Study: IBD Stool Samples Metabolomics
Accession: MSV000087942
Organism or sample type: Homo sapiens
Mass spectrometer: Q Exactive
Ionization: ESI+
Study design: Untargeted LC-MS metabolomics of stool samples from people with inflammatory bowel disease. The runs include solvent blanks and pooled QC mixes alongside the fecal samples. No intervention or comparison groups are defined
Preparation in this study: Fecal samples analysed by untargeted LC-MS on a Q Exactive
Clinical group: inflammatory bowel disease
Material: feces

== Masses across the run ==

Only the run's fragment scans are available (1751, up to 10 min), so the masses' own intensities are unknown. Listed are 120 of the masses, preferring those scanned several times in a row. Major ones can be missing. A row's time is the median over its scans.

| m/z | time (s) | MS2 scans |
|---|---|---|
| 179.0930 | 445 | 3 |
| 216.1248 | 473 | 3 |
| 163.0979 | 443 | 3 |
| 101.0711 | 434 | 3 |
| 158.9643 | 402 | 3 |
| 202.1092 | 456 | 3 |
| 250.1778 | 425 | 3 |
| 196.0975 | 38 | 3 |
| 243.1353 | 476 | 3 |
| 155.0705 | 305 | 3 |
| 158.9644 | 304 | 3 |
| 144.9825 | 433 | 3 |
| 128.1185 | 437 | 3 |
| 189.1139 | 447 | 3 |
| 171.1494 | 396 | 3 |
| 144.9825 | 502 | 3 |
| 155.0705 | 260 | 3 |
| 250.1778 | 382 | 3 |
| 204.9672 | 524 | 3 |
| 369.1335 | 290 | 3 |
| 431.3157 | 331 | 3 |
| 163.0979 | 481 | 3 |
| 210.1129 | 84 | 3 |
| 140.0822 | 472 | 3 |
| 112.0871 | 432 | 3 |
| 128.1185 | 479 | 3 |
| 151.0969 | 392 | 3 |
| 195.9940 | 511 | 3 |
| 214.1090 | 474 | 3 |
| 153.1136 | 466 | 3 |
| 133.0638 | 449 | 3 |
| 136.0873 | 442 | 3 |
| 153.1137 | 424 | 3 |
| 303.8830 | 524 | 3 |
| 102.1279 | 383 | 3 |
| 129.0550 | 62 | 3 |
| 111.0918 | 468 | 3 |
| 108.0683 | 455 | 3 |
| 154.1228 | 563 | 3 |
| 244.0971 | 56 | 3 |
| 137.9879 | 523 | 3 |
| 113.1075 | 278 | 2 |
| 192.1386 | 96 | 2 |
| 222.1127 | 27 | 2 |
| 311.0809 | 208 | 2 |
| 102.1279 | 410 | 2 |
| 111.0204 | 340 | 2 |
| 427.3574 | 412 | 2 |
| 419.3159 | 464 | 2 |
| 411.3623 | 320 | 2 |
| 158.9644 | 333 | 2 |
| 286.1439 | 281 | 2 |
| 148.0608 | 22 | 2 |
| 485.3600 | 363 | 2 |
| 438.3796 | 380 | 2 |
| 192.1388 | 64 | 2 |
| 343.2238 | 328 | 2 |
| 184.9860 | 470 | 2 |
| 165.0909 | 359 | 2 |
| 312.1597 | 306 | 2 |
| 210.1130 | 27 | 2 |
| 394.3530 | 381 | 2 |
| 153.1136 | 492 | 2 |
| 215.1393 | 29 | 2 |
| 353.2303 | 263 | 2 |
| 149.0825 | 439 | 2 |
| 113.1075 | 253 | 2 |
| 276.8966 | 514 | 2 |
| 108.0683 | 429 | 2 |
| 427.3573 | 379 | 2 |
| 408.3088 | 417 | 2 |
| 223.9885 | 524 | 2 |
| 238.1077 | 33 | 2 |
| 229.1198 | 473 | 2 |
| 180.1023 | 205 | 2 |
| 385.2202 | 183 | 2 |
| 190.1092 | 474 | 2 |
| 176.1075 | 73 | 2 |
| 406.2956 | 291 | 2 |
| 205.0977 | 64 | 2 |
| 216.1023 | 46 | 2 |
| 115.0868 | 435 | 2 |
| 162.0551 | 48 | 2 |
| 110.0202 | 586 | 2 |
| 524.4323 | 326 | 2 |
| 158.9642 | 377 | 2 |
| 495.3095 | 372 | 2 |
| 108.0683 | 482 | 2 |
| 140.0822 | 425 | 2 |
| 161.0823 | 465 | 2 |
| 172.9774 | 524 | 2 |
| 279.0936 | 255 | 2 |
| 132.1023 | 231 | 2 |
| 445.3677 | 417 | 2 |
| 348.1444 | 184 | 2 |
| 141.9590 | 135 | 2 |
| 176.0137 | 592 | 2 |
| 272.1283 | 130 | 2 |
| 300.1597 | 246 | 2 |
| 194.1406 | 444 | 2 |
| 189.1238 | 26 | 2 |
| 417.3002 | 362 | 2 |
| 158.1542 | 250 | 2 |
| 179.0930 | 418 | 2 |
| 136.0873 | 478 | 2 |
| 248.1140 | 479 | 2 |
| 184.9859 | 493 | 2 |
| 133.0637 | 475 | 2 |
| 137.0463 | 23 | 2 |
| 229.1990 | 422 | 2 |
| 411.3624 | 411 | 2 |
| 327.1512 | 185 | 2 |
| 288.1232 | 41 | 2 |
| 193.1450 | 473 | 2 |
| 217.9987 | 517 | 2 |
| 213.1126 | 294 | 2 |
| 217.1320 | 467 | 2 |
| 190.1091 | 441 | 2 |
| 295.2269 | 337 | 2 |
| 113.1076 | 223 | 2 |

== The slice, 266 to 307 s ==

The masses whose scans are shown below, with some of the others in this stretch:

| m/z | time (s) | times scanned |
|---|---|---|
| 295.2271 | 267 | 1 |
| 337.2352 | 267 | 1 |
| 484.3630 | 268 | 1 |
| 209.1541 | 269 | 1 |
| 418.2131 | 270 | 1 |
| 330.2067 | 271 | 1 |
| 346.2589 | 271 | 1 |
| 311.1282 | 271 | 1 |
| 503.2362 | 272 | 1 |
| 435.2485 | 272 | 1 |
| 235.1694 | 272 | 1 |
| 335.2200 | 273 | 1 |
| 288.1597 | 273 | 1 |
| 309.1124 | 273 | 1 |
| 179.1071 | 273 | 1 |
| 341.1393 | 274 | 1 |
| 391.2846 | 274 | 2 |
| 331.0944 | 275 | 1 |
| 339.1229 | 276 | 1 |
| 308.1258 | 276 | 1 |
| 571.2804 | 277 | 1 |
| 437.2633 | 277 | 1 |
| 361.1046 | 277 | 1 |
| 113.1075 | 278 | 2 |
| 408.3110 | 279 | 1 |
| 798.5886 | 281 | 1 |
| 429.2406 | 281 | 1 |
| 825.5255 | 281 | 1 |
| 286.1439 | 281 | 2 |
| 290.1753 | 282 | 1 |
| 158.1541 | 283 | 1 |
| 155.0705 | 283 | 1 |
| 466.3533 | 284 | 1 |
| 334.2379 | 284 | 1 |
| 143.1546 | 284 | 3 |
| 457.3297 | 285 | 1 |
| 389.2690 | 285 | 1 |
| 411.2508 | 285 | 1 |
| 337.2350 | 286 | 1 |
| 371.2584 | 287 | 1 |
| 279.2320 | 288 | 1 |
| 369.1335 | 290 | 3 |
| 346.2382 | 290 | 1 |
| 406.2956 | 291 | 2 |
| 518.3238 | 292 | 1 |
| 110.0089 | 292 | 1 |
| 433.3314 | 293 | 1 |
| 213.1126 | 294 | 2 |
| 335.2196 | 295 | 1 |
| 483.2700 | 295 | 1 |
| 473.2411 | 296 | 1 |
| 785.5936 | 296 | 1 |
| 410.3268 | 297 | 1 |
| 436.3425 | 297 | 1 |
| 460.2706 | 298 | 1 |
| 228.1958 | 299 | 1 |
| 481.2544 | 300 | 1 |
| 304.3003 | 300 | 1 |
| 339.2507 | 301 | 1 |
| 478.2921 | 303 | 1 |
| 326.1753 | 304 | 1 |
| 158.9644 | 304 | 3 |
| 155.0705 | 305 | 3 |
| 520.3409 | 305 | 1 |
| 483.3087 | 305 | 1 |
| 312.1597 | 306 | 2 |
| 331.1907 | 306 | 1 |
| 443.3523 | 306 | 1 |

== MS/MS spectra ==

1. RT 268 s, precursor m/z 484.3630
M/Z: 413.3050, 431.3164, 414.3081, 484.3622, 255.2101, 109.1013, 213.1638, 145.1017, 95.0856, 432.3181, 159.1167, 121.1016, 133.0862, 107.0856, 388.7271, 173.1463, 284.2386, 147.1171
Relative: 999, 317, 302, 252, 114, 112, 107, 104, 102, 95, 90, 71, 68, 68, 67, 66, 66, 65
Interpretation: C27H50NO6+; most likely C27H46O6 as [M+NH4]+. No structure assigned. Confidence 0.90. Likely class: Steroids and steroid derivatives.
Annotated peaks:
- 484.3622: C27H50NO6+ precursor
- 431.3164: C27H43O4+ loss of 2 H2O + NH3
- 413.3050: C27H41O3+
- 213.1638: C16H21+
- 159.1167: C12H15+
- 147.1171: C11H15+
- 145.1017: C11H13+
- 121.1016: C9H13+
- 109.1013: C8H13+
- 107.0856: C8H11+
- 95.0856: C7H11+
Chance of each structure for C27H46O6 [M+NH4]+:
- 0.13 CC(CCC(O)C(C)C(=O)O)C1CCC2C3C(O)CC4CC(O)CCC4(C)C3CC(O)C12C
- 0.11 CC(CCCC(C)(O)C(=O)O)C1CCC2C3C(O)CC4CC(O)CCC4(C)C3CC(O)C12C
- 0.03 CC(CCC(O)C(C)C(=O)O)C1C(O)CC2C3C(O)CC4CC(O)CCC4(C)C3CCC21C
- 0.73 not listed

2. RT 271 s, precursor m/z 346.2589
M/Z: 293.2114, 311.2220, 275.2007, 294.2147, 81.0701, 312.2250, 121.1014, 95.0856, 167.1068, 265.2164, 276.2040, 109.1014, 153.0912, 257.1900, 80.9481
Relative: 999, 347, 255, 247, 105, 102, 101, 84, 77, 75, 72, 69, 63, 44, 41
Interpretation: C18H36NO5+; most likely C18H32O5 as [M+NH4]+. No structure assigned. Confidence 0.99. Likely class: Fatty Acyls.
Annotated peaks:
- 311.2220: C18H31O4+ loss of H2O + NH3
- 293.2114: C18H29O3+ loss of 2 H2O + NH3
- 275.2007: C18H27O2+
- 265.2164: C17H29O2+
- 257.1900: C18H25O+
- 167.1068: C10H15O2+
- 153.0912: C9H13O2+
- 121.1014: C9H13+
- 109.1014: C8H13+
- 95.0856: C7H11+
- 81.0701: C6H9+

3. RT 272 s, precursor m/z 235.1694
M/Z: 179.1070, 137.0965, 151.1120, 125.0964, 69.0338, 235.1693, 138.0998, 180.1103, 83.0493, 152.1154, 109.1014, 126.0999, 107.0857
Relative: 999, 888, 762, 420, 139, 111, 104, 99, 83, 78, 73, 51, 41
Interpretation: Composition C15H23O2+; not identified further. Confidence 1.00.
Annotated peaks:
- 235.1693: C15H23O2+ precursor
- 179.1070: C11H15O2+ loss of C4H8
- 151.1120: C10H15O+ loss of C5H8O
- 137.0965: C9H13O+ loss of C6H10O
- 125.0964: C8H13O+ loss of C7H10O
- 109.1014: C8H13+ loss of C7H10O2
- 107.0857: C8H11+ loss of C7H12O2
- 83.0493: C5H7O+ loss of C10H16O
- 69.0338: C4H5O+ loss of C11H18O

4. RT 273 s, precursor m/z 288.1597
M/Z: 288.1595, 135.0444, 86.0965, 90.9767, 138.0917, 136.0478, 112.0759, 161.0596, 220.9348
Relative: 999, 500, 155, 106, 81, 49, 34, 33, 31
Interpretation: [M+H]+, C17H21NO3, O=C(C=CCCc1ccc2c(c1)OCO2)N1CCCCC1, Piperanine [level 2]. Belongs to Benzodioxoles.
Annotated peaks:
- 288.1595: C17H22NO3+ precursor
- 161.0596: C10H9O2+ loss of C7H13NO
- 138.0917: C8H12NO+ (piece *C=CC(=O)N1CCCCC1)
- 135.0444: C8H7O2+ methylenedioxybenzyl or methoxybenzoyl
- 112.0759: C6H10NO+ (piece *C(=O)N1CCCCC1)
- 86.0965: C5H12N+ (piece *N1CCCCC1)

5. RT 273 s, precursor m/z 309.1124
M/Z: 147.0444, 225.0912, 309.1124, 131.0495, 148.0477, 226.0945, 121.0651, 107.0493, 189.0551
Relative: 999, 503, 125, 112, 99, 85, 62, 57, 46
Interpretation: [M+H]+ of Bisdemethoxycurcumin (C19H16O4); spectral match. O=C(C=Cc1ccc(O)cc1)CC(=O)C=Cc1ccc(O)cc1 Could also be 5-hydroxy-1,7-bis(4-hydroxyphenyl)hepta-1,4,6-trien-3-one (O=C(C=Cc1ccc(O)cc1)C=C(O)C=Cc1ccc(O)cc1). Compound class: Phenylpropanoids and polyketides > Diarylheptanoids.
Annotated peaks:
- 309.1124: C19H17O4+ precursor
- 225.0912: C15H13O2+ loss of C4H4O2
- 189.0551: C11H9O3+ loss of C8H8O
- 147.0444: C9H7O2+ loss of C10H10O2
- 131.0495: C9H7O+ loss of C10H10O3
- 121.0651: C8H9O+ loss of C11H8O3
- 107.0493: C7H7O+

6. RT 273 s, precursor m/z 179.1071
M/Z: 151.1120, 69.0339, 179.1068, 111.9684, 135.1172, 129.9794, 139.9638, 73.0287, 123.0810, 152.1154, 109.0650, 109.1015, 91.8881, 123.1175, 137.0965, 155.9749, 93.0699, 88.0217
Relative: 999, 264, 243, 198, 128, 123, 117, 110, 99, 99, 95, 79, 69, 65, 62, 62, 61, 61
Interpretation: Composition C11H15O2+; not identified further. Confidence 0.99.
Annotated peaks:
- 179.1068: C11H15O2+ precursor
- 151.1120: C10H15O+ loss of CO
- 137.0965: C9H13O+ loss of C2H2O
- 135.1172: C10H15+ loss of CO2
- 123.1175: C9H15+ loss of C2O2
- 123.0810: C8H11O+ loss of C3H4O
- 109.1015: C8H13+ loss of C3H2O2
- 109.0650: C7H9O+ loss of C4H6O
- 93.0699: C7H9+ loss of C4H6O2
- 73.0287: C3H5O2+ loss of C8H10
- 69.0339: C4H5O+ loss of C7H10O

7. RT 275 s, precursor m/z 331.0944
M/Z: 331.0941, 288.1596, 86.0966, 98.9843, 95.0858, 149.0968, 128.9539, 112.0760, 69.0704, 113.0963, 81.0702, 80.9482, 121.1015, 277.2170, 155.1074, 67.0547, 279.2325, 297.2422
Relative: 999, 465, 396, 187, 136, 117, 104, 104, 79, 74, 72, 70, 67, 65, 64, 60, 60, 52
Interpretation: Appears at about the same time as scan 5, and the two masses fit one molecule, C19H16O4, as [M+H]+ there and [M+Na]+ here. Going by this scan only: Small ions: 155.1074 C9H15O2+, 149.0968 C10H13O+, 121.1015 C9H13+, 113.0963 C7H13O+, 112.0760 C6H10NO+, 95.0858 C7H11+, 86.0966 C5H12N+, 81.0702 C6H9+, 69.0704 C5H9+, 67.0547 C5H7+. Often a marker: 86.0966 (leucine or isoleucine immonium); isomers are possible. Formula: undetermined. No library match.

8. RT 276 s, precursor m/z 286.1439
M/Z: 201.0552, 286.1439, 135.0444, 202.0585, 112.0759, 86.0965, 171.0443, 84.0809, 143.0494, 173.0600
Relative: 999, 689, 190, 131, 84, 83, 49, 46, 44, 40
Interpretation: [M+H]+, C17H19NO3, O=C(C=CC=Cc1ccc2c(c1)OCO2)N1CCCCC1, Piperine [level 2]. (Alkaloids and derivatives).
Annotated peaks:
- 286.1439: C17H20NO3+ precursor
- 201.0552: C12H9O3+ (piece *C(=O)C=CC=Cc1ccc2c(c1)OCO2)
- 173.0600: C11H9O2+ (piece *C=CC=Cc1ccc2c(c1)OCO2)
- 171.0443: C11H7O2+ loss of C6H13NO
- 143.0494: C10H7O+ loss of C7H13NO2
- 135.0444: C8H7O2+ loss of C9H13NO
- 112.0759: C6H10NO+ (piece *C(=O)N1CCCCC1)
- 86.0965: C5H12N+ (piece *N1CCCCC1)
- 84.0809: C5H10N+ tetrahydropyridinium (piperidine type)

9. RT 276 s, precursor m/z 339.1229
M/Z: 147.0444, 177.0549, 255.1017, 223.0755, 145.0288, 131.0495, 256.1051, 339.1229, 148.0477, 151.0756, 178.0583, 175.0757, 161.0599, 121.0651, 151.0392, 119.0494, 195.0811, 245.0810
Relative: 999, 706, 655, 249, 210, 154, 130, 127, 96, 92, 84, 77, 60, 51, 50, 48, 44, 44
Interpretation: Level 2: Demethoxycurcumin | C20H18O5 | [M+H]+ | c1cc(O)c(OC)cc1C=CC(=O)CC(=O)C=Cc1ccc(O)cc1. Class: Diarylheptanoids.
Annotated peaks:
- 339.1229: C20H19O5+ precursor
- 255.1017: C16H15O3+ loss of C4H4O2
- 245.0810: C14H13O4+ (piece *C=CC(=O)CC(=O)C=Cc1ccc(O)c(OC)c1)
- 223.0755: C15H11O2+ loss of C5H8O3
- 195.0811: C14H11O+ loss of C6H8O4
- 177.0549: C10H9O3+ feruloyl acylium
- 175.0757: C11H11O2+ loss of C9H8O3
- 161.0599: C10H9O2+ (piece *CC(=O)C=Cc1ccc(O)cc1)
- 151.0756: C9H11O2+ loss of C11H8O3
- 151.0392: C8H7O3+ loss of C12H12O2
- 147.0444: C9H7O2+ coumaroyl acylium
- 145.0288: C9H5O2+ loss of C11H14O3
- 131.0495: C9H7O+
- 121.0651: C8H9O+ (piece *C=Cc1ccc(O)cc1)
- 119.0494: C8H7O+ (piece *C=Cc1ccc(O)cc1)

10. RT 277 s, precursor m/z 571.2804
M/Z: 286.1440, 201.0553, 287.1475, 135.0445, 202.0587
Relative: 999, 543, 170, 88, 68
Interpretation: Appears at about the same time as scan 8, and together they fit one molecule, C17H19NO3, as [M+H]+ there and [2M+H]+ here. That would make the ion C34H39N2O6+.
Annotated peaks:
- 286.1440: C17H20NO3+
- 201.0553: C12H9O3+
- 135.0445: C8H7O2+

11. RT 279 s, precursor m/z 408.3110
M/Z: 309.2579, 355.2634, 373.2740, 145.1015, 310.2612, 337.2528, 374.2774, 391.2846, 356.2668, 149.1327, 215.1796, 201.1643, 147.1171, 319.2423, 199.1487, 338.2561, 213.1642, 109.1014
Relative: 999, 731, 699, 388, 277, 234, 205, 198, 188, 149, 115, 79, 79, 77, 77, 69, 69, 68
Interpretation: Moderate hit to 12-Ketolithocholic acid, CC(CCC(=O)O)C1CCC2C3CCC4CC(O)CCC4(C)C3CC(=O)C12C; C24H38O4 as [M+NH4]+. The formula is firmer than the structure. Belongs to Steroids and steroid derivatives.
Annotated peaks:
- 391.2846: C24H39O4+ loss of NH3
- 373.2740: C24H37O3+ loss of H2O + NH3
- 355.2634: C24H35O2+ loss of 2 H2O + NH3
- 337.2528: C24H33O+
- 309.2579: C23H33+
- 215.1796: C16H23+ loss of C8H19NO4
- 213.1642: C16H21+
- 201.1643: C15H21+
- 199.1487: C15H19+
- 149.1327: C11H17+
- 147.1171: C11H15+
- 145.1015: C11H13+
- 109.1014: C8H13+

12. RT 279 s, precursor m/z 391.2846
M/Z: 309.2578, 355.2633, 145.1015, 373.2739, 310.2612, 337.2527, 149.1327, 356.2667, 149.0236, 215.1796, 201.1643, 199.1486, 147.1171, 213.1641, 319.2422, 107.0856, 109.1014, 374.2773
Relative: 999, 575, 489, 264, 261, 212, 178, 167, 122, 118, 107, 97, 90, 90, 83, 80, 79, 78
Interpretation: Level 2: 12-Ketolithocholic acid | C24H38O4 | [M+H]+ | CC(CCC(=O)O)C1CCC2C3CCC4CC(O)CCC4(C)C3CC(=O)C12C. Class: Lipids and lipid-like molecules > Steroids and steroid derivatives.
Annotated peaks:
- 373.2739: C24H37O3+ loss of H2O
- 355.2633: C24H35O2+ loss of 2 H2O
- 337.2527: C24H33O+ loss of 3 H2O
- 319.2422: C24H31+
- 309.2578: C23H33+
- 215.1796: C16H23+ loss of C8H16O4
- 213.1641: C16H21+ loss of C8H18O4
- 201.1643: C15H21+ loss of C9H18O4
- 199.1486: C15H19+ loss of C9H20O4
- 149.1327: C11H17+
- 147.1171: C11H15+
- 145.1015: C11H13+
- 109.1014: C8H13+
- 107.0856: C8H11+

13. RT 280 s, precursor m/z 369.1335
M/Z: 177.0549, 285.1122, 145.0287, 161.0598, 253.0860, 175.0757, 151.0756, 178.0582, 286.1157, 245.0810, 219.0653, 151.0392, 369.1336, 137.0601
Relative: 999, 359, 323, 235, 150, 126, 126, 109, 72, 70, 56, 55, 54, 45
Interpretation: Neutral formula C21H20O6 ([M+H]+); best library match curcumin, SMILES COc1cc(C=CC(=O)CC(=O)C=Cc2ccc(O)c(OC)c2)ccc1O. The spectrum does not separate it from COc1cc(C=CC(=O)C=C(O)C=Cc2ccc(O)c(OC)c2)ccc1O. (Diarylheptanoids).
Annotated peaks:
- 369.1336: C21H21O6+ precursor
- 285.1122: C17H17O4+ loss of C4H4O2
- 253.0860: C16H13O3+ loss of C5H8O3
- 245.0810: C14H13O4+ loss of C7H8O2
- 219.0653: C12H11O4+ loss of C9H10O2
- 177.0549: C10H9O3+ loss of C11H12O3
- 175.0757: C11H11O2+ loss of C10H10O4
- 161.0598: C10H9O2+
- 151.0756: C9H11O2+
- 151.0392: C8H7O3+
- 145.0287: C9H5O2+
- 137.0601: C8H9O2+

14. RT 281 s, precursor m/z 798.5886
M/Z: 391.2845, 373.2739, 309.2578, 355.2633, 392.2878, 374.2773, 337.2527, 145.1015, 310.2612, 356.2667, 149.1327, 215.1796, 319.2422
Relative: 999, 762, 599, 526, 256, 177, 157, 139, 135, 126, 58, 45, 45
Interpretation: Comes out with scan 11, and the two masses fit one molecule, C24H38O4, as [M+NH4]+ there and [2M+NH4]+ here. So this ion is probably C48H80NO8+.
Annotated peaks:
- 391.2845: C24H39O4+
- 373.2739: C24H37O3+
- 355.2633: C24H35O2+
- 337.2527: C24H33O+
- 319.2422: C24H31+
- 309.2578: C23H33+
- 215.1796: C16H23+
- 149.1327: C11H17+
- 145.1015: C11H13+

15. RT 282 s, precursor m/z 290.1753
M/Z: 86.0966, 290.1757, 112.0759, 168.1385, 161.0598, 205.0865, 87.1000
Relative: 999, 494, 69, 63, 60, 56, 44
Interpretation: [M+H]+, C17H23NO3, O=C(CCCCc1ccc2c(c1)OCO2)N1CCCCC1, Tetrahydropiperine [level 2]. Class: Organoheterocyclic compounds > Benzodioxoles.
Annotated peaks:
- 290.1757: C17H24NO3+ precursor
- 205.0865: C12H13O3+ (piece *C(=O)CCCCc1ccc2c(c1)OCO2)
- 168.1385: C10H18NO+ (piece *CCCCC(=O)N1CCCCC1)
- 161.0598: C10H9O2+ loss of C7H15NO
- 112.0759: C6H10NO+ (piece *C(=O)N1CCCCC1)
- 86.0966: C5H12N+ (piece *N1CCCCC1)

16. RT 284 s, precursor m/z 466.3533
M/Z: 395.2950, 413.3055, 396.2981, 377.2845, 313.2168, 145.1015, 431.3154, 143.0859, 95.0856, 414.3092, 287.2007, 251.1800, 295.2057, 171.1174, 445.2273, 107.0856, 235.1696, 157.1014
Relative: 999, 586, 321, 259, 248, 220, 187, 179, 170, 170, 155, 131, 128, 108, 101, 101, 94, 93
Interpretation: C27H48NO5+; most likely C27H44O5 as [M+NH4]+. No structure assigned. Confidence 0.95. Likely class: Steroids and steroid derivatives.
Annotated peaks:
- 431.3154: C27H43O4+ loss of H2O + NH3
- 413.3055: C27H41O3+ loss of 2 H2O + NH3
- 395.2950: C27H39O2+
- 377.2845: C27H37O+
- 251.1800: C19H23+
- 235.1696: C15H23O2+
- 171.1174: C13H15+
- 157.1014: C12H13+
- 145.1015: C11H13+
- 143.0859: C11H11+
- 107.0856: C8H11+
- 95.0856: C7H11+
Chance of each structure for C27H44O5 [M+NH4]+:
- 0.15 3alpha,12alpha-Dihydroxy-7-oxo-5beta-cholestan-26-oic acid, CC(CCCC(C)C1CCC2C3C(=O)CC4CC(O)CCC4(C)C3CC(O)C12C)C(=O)O
- 0.04 CC1(C)CCC(C(C)(O)C2CCC3(O)C4=CCC5CC(O)C(O)CC5(C)C4CCC23C)O1
- 0.81 not listed

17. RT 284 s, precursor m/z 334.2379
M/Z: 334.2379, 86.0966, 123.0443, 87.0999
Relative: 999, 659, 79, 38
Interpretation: C20H32NO3+; most likely C20H31NO3 as [M+H]+. No structure assigned. Confidence 0.95. Likely class: Piperidines.
Annotated peaks:
- 334.2379: C20H32NO3+ precursor
- 123.0443: C7H7O2+
- 86.0966: C5H12N+
Chance of each structure for C20H31NO3 [M+H]+:
- 0.22 O=C(CCCCCCCCc1ccc(O)c(O)c1)N1CCCCC1 (in silico)
- 0.78 not listed

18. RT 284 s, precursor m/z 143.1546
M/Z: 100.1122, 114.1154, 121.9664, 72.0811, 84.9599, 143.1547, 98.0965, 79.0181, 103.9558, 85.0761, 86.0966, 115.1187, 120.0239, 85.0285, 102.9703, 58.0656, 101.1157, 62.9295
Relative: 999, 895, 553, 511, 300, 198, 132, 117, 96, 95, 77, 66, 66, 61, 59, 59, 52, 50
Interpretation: Composition C8H19N2+; not identified further. Confidence 0.90.
Annotated peaks:
- 143.1547: C8H19N2+ precursor
- 100.1122: C6H14N+ loss of C2H5N
- 98.0965: C6H12N+ loss of C2H7N
- 86.0966: C5H12N+ loss of C3H7N
- 85.0761: C4H9N2+ loss of C4H10
- 72.0811: C4H10N+ loss of C4H9N
- 58.0656: C3H8N+ loss of C5H11N

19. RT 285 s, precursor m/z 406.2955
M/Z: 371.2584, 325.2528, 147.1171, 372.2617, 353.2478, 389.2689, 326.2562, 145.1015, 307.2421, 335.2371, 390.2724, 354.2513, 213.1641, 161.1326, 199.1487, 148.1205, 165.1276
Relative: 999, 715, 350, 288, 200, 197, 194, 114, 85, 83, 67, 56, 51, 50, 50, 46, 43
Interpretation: Composition C24H40NO4+; not identified further. Confidence 1.00. Likely class: Steroids and steroid derivatives.
Annotated peaks:
- 389.2689: C24H37O4+ loss of NH3
- 371.2584: C24H35O3+ loss of H2O + NH3
- 353.2478: C24H33O2+ loss of 2 H2O + NH3
- 335.2371: C24H31O+
- 325.2528: C23H33O+
- 307.2421: C23H31+
- 213.1641: C16H21+ loss of C8H19NO4
- 199.1487: C15H19+
- 165.1276: C11H17O+
- 161.1326: C12H17+
- 147.1171: C11H15+
- 145.1015: C11H13+

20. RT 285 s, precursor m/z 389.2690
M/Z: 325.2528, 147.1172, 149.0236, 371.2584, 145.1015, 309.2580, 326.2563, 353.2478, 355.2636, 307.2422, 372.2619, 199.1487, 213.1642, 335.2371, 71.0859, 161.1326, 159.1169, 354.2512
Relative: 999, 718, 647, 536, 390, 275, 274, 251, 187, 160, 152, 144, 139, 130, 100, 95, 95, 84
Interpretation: Composition C24H37O4+; not identified further. Confidence 1.00. Likely class: Steroids and steroid derivatives.
Annotated peaks:
- 371.2584: C24H35O3+ loss of H2O
- 353.2478: C24H33O2+ loss of 2 H2O
- 335.2371: C24H31O+ loss of 3 H2O
- 325.2528: C23H33O+ loss of CH2O2 + H2O
- 309.2580: C23H33+ loss of CH4O4
- 307.2422: C23H31+
- 213.1642: C16H21+ loss of C8H16O4
- 199.1487: C15H19+ loss of C9H18O4
- 161.1326: C12H17+
- 159.1169: C12H15+
- 149.0236: C8H5O3+
- 147.1172: C11H15+
- 145.1015: C11H13+
- 71.0859: C5H11+

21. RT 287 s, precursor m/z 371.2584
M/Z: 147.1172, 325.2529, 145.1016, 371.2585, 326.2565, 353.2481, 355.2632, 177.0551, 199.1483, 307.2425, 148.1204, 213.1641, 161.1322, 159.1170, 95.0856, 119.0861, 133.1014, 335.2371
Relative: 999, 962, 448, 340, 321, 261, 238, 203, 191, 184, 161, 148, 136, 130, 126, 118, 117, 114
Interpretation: Composition C24H35O3+; not identified further. Confidence 1.00. Likely class: Steroids and steroid derivatives.
Annotated peaks:
- 371.2585: C24H35O3+ precursor
- 353.2481: C24H33O2+ loss of H2O
- 335.2371: C24H31O+ loss of 2 H2O
- 325.2529: C23H33O+ loss of CH2O2
- 307.2425: C23H31+ loss of CH2O2 + H2O
- 213.1641: C16H21+ loss of C8H14O3
- 199.1483: C15H19+ loss of C9H16O3
- 177.0551: C10H9O3+ loss of C14H26
- 161.1322: C12H17+
- 159.1170: C12H15+
- 147.1172: C11H15+
- 145.1016: C11H13+
- 133.1014: C10H13+
- 119.0861: C9H11+
- 95.0856: C7H11+

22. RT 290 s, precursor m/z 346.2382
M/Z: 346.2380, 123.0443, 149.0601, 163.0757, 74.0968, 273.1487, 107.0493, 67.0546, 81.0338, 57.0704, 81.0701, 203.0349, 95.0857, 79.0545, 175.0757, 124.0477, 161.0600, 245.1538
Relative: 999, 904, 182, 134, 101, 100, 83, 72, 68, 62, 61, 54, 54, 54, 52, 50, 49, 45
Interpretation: C21H32NO3+; most likely C21H31NO3 as [M+H]+. No structure assigned. Confidence 0.96. Likely class: Phenols.
Annotated peaks:
- 346.2380: C21H32NO3+ precursor
- 273.1487: C17H21O3+ loss of C4H11N
- 245.1538: C16H21O2+ loss of C5H11NO
- 175.0757: C11H11O2+ loss of C10H21NO
- 163.0757: C10H11O2+ loss of C11H21NO
- 161.0600: C10H9O2+ loss of C11H23NO
- 149.0601: C9H9O2+ loss of C12H23NO
- 123.0443: C7H7O2+
- 107.0493: C7H7O+
- 95.0857: C7H11+
- 81.0701: C6H9+
- 81.0338: C5H5O+
- 79.0545: C6H7+
- 74.0968: C4H12N+
- 67.0546: C5H7+
- 57.0704: C4H9+
Chance of each structure for C21H31NO3 [M+H]+:
- 0.21 CC(C)CNC(=O)C=CC=CCCCCCCc1ccc(O)c(O)c1 (in silico)
- 0.79 not listed

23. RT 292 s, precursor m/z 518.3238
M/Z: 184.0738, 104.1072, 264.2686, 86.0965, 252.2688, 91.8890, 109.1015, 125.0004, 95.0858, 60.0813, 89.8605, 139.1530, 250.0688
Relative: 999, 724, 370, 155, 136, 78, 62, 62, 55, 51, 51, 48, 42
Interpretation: lysophosphatidylcholine; LPC 18:3; C26H48NO7P; [M+H]+.
Annotated peaks:
- 264.2686: C18H34N+
- 252.2688: C17H34N+
- 184.0738: C5H15NO4P+
- 125.0004: C2H6O4P+
- 109.1015: C8H13+
- 104.1072: C5H14NO+
- 95.0858: C7H11+
- 86.0965: C5H12N+
- 60.0813: C3H10N+

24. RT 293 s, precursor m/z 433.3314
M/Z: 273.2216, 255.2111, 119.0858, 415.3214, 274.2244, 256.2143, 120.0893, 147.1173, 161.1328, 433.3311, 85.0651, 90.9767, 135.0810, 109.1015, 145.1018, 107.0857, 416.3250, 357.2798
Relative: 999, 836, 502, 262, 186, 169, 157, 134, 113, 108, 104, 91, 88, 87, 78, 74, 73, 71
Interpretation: Composition C27H45O4+; not identified further. Confidence 0.99.
Annotated peaks:
- 433.3311: C27H45O4+ precursor
- 415.3214: C27H43O3+ loss of H2O
- 357.2798: C24H37O2+ loss of C3H8O2
- 273.2216: C19H29O+ loss of C8H16O3
- 255.2111: C19H27+ loss of C8H18O4
- 161.1328: C12H17+
- 147.1173: C11H15+
- 145.1018: C11H13+
- 135.0810: C9H11O+
- 119.0858: C9H11+
- 109.1015: C8H13+
- 107.0857: C8H11+
- 85.0651: C5H9O+

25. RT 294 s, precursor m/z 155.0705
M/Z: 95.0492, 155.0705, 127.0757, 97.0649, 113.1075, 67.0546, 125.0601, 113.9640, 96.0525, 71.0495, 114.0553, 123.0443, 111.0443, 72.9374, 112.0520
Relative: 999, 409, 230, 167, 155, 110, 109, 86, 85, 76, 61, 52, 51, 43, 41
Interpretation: Composition C8H11O3+; not identified further. Confidence 1.00.
Annotated peaks:
- 155.0705: C8H11O3+ precursor
- 127.0757: C7H11O2+ loss of CO
- 125.0601: C7H9O2+ loss of CH2O
- 123.0443: C7H7O2+ loss of CH4O
- 111.0443: C6H7O2+ loss of C2H4O
- 97.0649: C6H9O+ loss of C2H2O2
- 95.0492: C6H7O+ loss of C2H4O2
- 71.0495: C4H7O+ loss of C4H4O2
- 67.0546: C5H7+ loss of C3H4O3

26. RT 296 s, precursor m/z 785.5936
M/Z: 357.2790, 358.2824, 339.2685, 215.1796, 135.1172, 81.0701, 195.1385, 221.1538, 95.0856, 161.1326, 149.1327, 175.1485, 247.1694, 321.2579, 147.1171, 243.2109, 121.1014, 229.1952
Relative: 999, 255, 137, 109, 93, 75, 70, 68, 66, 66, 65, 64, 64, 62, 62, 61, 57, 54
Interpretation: Composition C48H81O8+; not identified further. Confidence 1.00. Likely class: Steroids and steroid derivatives.
Annotated peaks:
- 357.2790: C24H37O2+
- 339.2685: C24H35O+
- 321.2579: C24H33+
- 247.1694: C16H23O2+
- 243.2109: C18H27+
- 229.1952: C17H25+
- 221.1538: C14H21O2+
- 215.1796: C16H23+
- 195.1385: C12H19O2+
- 175.1485: C13H19+
- 161.1326: C12H17+
- 149.1327: C11H17+
- 147.1171: C11H15+
- 135.1172: C10H15+
- 121.1014: C9H13+
- 95.0856: C7H11+
- 81.0701: C6H9+

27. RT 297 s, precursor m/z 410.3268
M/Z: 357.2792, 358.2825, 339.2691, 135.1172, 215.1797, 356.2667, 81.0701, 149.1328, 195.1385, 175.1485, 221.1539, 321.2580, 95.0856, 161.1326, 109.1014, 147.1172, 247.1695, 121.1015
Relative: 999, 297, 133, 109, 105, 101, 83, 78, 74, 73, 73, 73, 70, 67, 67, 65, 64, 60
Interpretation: [M+NH4]+ of Deoxycholic acid (C24H40O4); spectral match. CC(CCC(=O)O)C1CCC2C3CCC4CC(O)CCC4(C)C3CC(O)C12C Could also be ChenoDeoxyCholic acid (CC(CCC(=O)O)C1CCC2C3C(O)CC4CC(O)CCC4(C)C3CCC12C). Compound class: Steroids and steroid derivatives.
Annotated peaks:
- 357.2792: C24H37O2+ loss of 2 H2O + NH3
- 339.2691: C24H35O+
- 321.2580: C24H33+
- 221.1539: C14H21O2+ loss of C10H23NO2
- 215.1797: C16H23+
- 195.1385: C12H19O2+
- 175.1485: C13H19+
- 161.1326: C12H17+
- 149.1328: C11H17+
- 147.1172: C11H15+
- 135.1172: C10H15+
- 121.1015: C9H13+
- 109.1014: C8H13+
- 95.0856: C7H11+
- 81.0701: C6H9+

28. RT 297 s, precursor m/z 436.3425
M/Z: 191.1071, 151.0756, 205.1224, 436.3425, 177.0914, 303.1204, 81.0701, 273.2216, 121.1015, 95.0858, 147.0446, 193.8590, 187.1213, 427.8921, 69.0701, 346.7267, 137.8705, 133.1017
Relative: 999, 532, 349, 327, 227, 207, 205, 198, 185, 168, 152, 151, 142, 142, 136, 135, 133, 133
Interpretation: Composition C26H46NO4+; not identified further. Confidence 0.92.
Annotated peaks:
- 436.3425: C26H46NO4+ precursor
- 273.2216: C19H29O+ loss of C7H17NO3
- 205.1224: C13H17O2+
- 191.1071: C12H15O2+
- 177.0914: C11H13O2+
- 151.0756: C9H11O2+
- 147.0446: C9H7O2+
- 133.1017: C10H13+
- 121.1015: C9H13+
- 95.0858: C7H11+
- 81.0701: C6H9+
- 69.0701: C5H9+
Chance of each structure:
- 0.23 Maxacalcitol, C=C1C(=CC=C2CCCC3(C)C2CCC3C(C)OCCC(C)(C)O)CC(O)CC1O as [M+NH4]+
- 0.04 CCCC1C(C(C)(C)CCC(CC)NOC)CCC2(C)C(C3=CC(=O)OC3)CCC12O as [M+H]+
- 0.73 not listed

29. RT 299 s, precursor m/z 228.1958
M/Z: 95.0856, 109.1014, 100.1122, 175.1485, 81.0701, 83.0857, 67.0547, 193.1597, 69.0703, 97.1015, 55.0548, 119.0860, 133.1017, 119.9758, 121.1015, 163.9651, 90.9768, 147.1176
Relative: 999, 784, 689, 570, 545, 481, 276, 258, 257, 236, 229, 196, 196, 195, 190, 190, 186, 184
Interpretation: Composition C13H26NO2+; not identified further. Confidence 1.00.
Annotated peaks:
- 193.1597: C13H21O+ loss of H2O + NH3
- 175.1485: C13H19+ loss of 2 H2O + NH3
- 147.1176: C11H15+
- 133.1017: C10H13+
- 121.1015: C9H13+
- 119.0860: C9H11+
- 109.1014: C8H13+ loss of C5H13NO2
- 100.1122: C6H14N+ loss of C7H12O2
- 97.1015: C7H13+ loss of C6H13NO2
- 95.0856: C7H11+ loss of C6H15NO2
- 83.0857: C6H11+ loss of C7H15NO2
- 81.0701: C6H9+ loss of C7H17NO2
- 69.0703: C5H9+ loss of C8H17NO2
- 67.0547: C5H7+ loss of C8H19NO2
- 55.0548: C4H7+ loss of C9H19NO2

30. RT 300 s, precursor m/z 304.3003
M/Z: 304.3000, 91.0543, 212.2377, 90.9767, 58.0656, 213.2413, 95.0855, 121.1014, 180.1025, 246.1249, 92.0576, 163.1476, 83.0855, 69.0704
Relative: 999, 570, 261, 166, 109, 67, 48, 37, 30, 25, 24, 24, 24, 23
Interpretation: Benzododecinium, CCCCCCCCCCCC[N+](C)(C)Cc1ccccc1 or a close isomer (C21H38N, [M]+). Confidence 0.92. Likely class: Benzene and substituted derivatives.
Annotated peaks:
- 304.3000: C21H38N+ precursor
- 212.2377: C14H30N+ loss of C7H8
- 163.1476: C12H19+ loss of C9H19N
- 121.1014: C9H13+ loss of C12H25N
- 95.0855: C7H11+
- 91.0543: C7H7+
- 83.0855: C6H11+
- 69.0704: C5H9+
- 58.0656: C3H8N+

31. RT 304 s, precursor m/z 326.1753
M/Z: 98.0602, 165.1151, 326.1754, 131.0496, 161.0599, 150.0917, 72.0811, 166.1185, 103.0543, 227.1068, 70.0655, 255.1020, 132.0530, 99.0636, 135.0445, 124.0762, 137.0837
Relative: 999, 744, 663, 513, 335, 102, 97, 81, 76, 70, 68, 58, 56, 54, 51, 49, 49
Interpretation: Composition C20H24NO3+; not identified further. Confidence 1.00. Likely class: Benzodioxoles.
Annotated peaks:
- 326.1754: C20H24NO3+ precursor
- 255.1020: C16H15O3+ loss of C4H9N
- 227.1068: C15H15O2+ loss of C5H9NO
- 165.1151: C10H15NO+•
- 161.0599: C10H9O2+ loss of C10H15NO
- 150.0917: C9H12NO+ loss of C11H12O2
- 135.0445: C8H7O2+ loss of C12H17NO
- 131.0496: C9H7O+ loss of C11H17NO2
- 124.0762: C7H10NO+
- 103.0543: C8H7+
- 98.0602: C5H8NO+
- 72.0811: C4H10N+
- 70.0655: C4H8N+

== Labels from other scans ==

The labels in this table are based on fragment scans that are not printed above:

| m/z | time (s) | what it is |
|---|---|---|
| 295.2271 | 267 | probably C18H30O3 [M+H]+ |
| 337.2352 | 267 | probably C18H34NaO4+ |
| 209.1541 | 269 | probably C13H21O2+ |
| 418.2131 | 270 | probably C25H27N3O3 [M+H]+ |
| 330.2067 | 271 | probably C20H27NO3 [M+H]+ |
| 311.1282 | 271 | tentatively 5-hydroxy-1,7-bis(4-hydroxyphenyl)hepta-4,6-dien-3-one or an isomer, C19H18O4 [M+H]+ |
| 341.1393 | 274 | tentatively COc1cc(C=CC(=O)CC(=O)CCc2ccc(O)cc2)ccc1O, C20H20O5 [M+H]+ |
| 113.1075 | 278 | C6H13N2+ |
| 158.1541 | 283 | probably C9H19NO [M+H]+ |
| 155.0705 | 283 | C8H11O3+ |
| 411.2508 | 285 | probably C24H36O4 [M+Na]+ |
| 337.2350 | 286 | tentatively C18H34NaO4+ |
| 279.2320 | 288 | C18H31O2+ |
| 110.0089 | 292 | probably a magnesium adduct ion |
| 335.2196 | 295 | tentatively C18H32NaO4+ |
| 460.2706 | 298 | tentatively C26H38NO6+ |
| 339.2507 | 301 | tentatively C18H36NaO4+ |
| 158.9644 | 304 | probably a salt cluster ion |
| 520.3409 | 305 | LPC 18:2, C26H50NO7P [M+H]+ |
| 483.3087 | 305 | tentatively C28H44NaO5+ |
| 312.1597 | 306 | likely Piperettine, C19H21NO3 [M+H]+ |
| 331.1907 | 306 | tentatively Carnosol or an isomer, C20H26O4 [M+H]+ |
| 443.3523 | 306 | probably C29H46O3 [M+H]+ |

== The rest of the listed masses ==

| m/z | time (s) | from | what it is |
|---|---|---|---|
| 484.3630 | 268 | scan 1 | probably C27H46O6 [M+NH4]+ |
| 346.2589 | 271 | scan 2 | probably C18H32O5 [M+NH4]+ |
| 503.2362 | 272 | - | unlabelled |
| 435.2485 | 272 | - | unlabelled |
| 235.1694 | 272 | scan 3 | C15H23O2+ |
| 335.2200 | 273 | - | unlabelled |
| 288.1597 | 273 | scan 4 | putatively Piperanine, C17H21NO3 [M+H]+ |
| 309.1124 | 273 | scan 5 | putatively Bisdemethoxycurcumin or an isomer, C19H16O4 [M+H]+ |
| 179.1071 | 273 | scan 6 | C11H15O2+ |
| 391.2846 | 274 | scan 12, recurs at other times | putatively 12-Ketolithocholic acid, C24H38O4 [M+H]+ (perhaps background, or a peak's tail) |
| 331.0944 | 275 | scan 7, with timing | probably [M+Na]+ of the molecule that gives 309.1124 (putatively Bisdemethoxycurcumin or an isomer) |
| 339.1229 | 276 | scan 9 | putatively Demethoxycurcumin, C20H18O5 [M+H]+ |
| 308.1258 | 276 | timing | probably [M+Na]+ of the molecule that gives 286.1439 (putatively Piperine) |
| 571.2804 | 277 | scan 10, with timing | probably [2M+H]+ of the molecule that gives 286.1439 (putatively Piperine) |
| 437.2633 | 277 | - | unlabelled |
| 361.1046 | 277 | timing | probably [M+Na]+ of the molecule that gives 339.1229 (putatively Demethoxycurcumin) |
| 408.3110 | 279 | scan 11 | tentatively 12-Ketolithocholic acid or an isomer, C24H38O4 [M+NH4]+ |
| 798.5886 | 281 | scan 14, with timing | probably [2M+NH4]+ of the molecule that gives 408.3110 (tentatively 12-Ketolithocholic acid or an isomer) |
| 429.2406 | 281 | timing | probably [M+K]+ of the molecule that gives 408.3110 (tentatively 12-Ketolithocholic acid or an isomer) |
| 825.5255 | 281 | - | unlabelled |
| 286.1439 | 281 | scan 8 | putatively Piperine, C17H19NO3 [M+H]+ |
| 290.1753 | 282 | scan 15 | putatively Tetrahydropiperine, C17H23NO3 [M+H]+ |
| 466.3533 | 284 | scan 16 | probably C27H44O5 [M+NH4]+ |
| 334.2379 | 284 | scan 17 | probably C20H31NO3 [M+H]+ |
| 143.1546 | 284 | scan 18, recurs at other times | C8H19N2+ (perhaps background, or a peak's tail) |
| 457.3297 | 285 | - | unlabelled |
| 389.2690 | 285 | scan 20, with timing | probably [M+H]+ of the molecule that gives 411.2508 (C24H36O4) |
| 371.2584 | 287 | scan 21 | C24H35O3+ |
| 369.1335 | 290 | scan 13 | putatively curcumin or an isomer, C21H20O6 [M+H]+ |
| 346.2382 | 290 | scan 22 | probably C21H31NO3 [M+H]+ |
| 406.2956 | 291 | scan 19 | C24H40NO4+ |
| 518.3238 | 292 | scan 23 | LPC 18:3, C26H48NO7P [M+H]+ |
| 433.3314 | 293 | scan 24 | C27H45O4+ |
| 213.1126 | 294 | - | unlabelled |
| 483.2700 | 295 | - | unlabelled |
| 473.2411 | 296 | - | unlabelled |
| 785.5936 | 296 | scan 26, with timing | probably [2M+H]+ of the molecule that gives 410.3268 (putatively Deoxycholic acid or an isomer) |
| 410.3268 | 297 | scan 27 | putatively Deoxycholic acid or an isomer, C24H40O4 [M+NH4]+ |
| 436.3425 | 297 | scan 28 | C26H46NO4+ |
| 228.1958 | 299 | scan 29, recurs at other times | C13H26NO2+ (perhaps background, or a peak's tail) |
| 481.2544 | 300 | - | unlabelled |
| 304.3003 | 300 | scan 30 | Benzododecinium or an isomer, C21H38N [M]+, usually a lab contaminant |
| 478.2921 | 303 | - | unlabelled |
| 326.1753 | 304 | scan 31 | C20H24NO3+ |
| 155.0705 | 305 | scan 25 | C8H11O3+ |

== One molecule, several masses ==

- At 273 s, 2 masses probably come from one molecule, putatively Bisdemethoxycurcumin or an isomer (C19H16O4): 309.1124 [M+H]+ and 331.0944 [M+Na]+.
- At 276 s, 2 masses probably come from one molecule, putatively Demethoxycurcumin (C20H18O5): 339.1229 [M+H]+ and 361.1046 [M+Na]+.
- At 279 s, 3 masses probably come from one molecule, tentatively 12-Ketolithocholic acid or an isomer (C24H38O4): 408.3110 [M+NH4]+, 429.2406 [M+K]+ and 798.5886 [2M+NH4]+.
- At 281 s, 3 masses probably come from one molecule, putatively Piperine (C17H19NO3): 286.1439 [M+H]+, 308.1258 [M+Na]+ and 571.2804 [2M+H]+.
- At 285 s, 2 masses probably come from one molecule, C24H36O4: 411.2508 [M+Na]+ and 389.2690 [M+H]+.
- At 297 s, 2 masses probably come from one molecule, putatively Deoxycholic acid or an isomer (C24H40O4): 410.3268 [M+NH4]+ and 785.5936 [2M+H]+.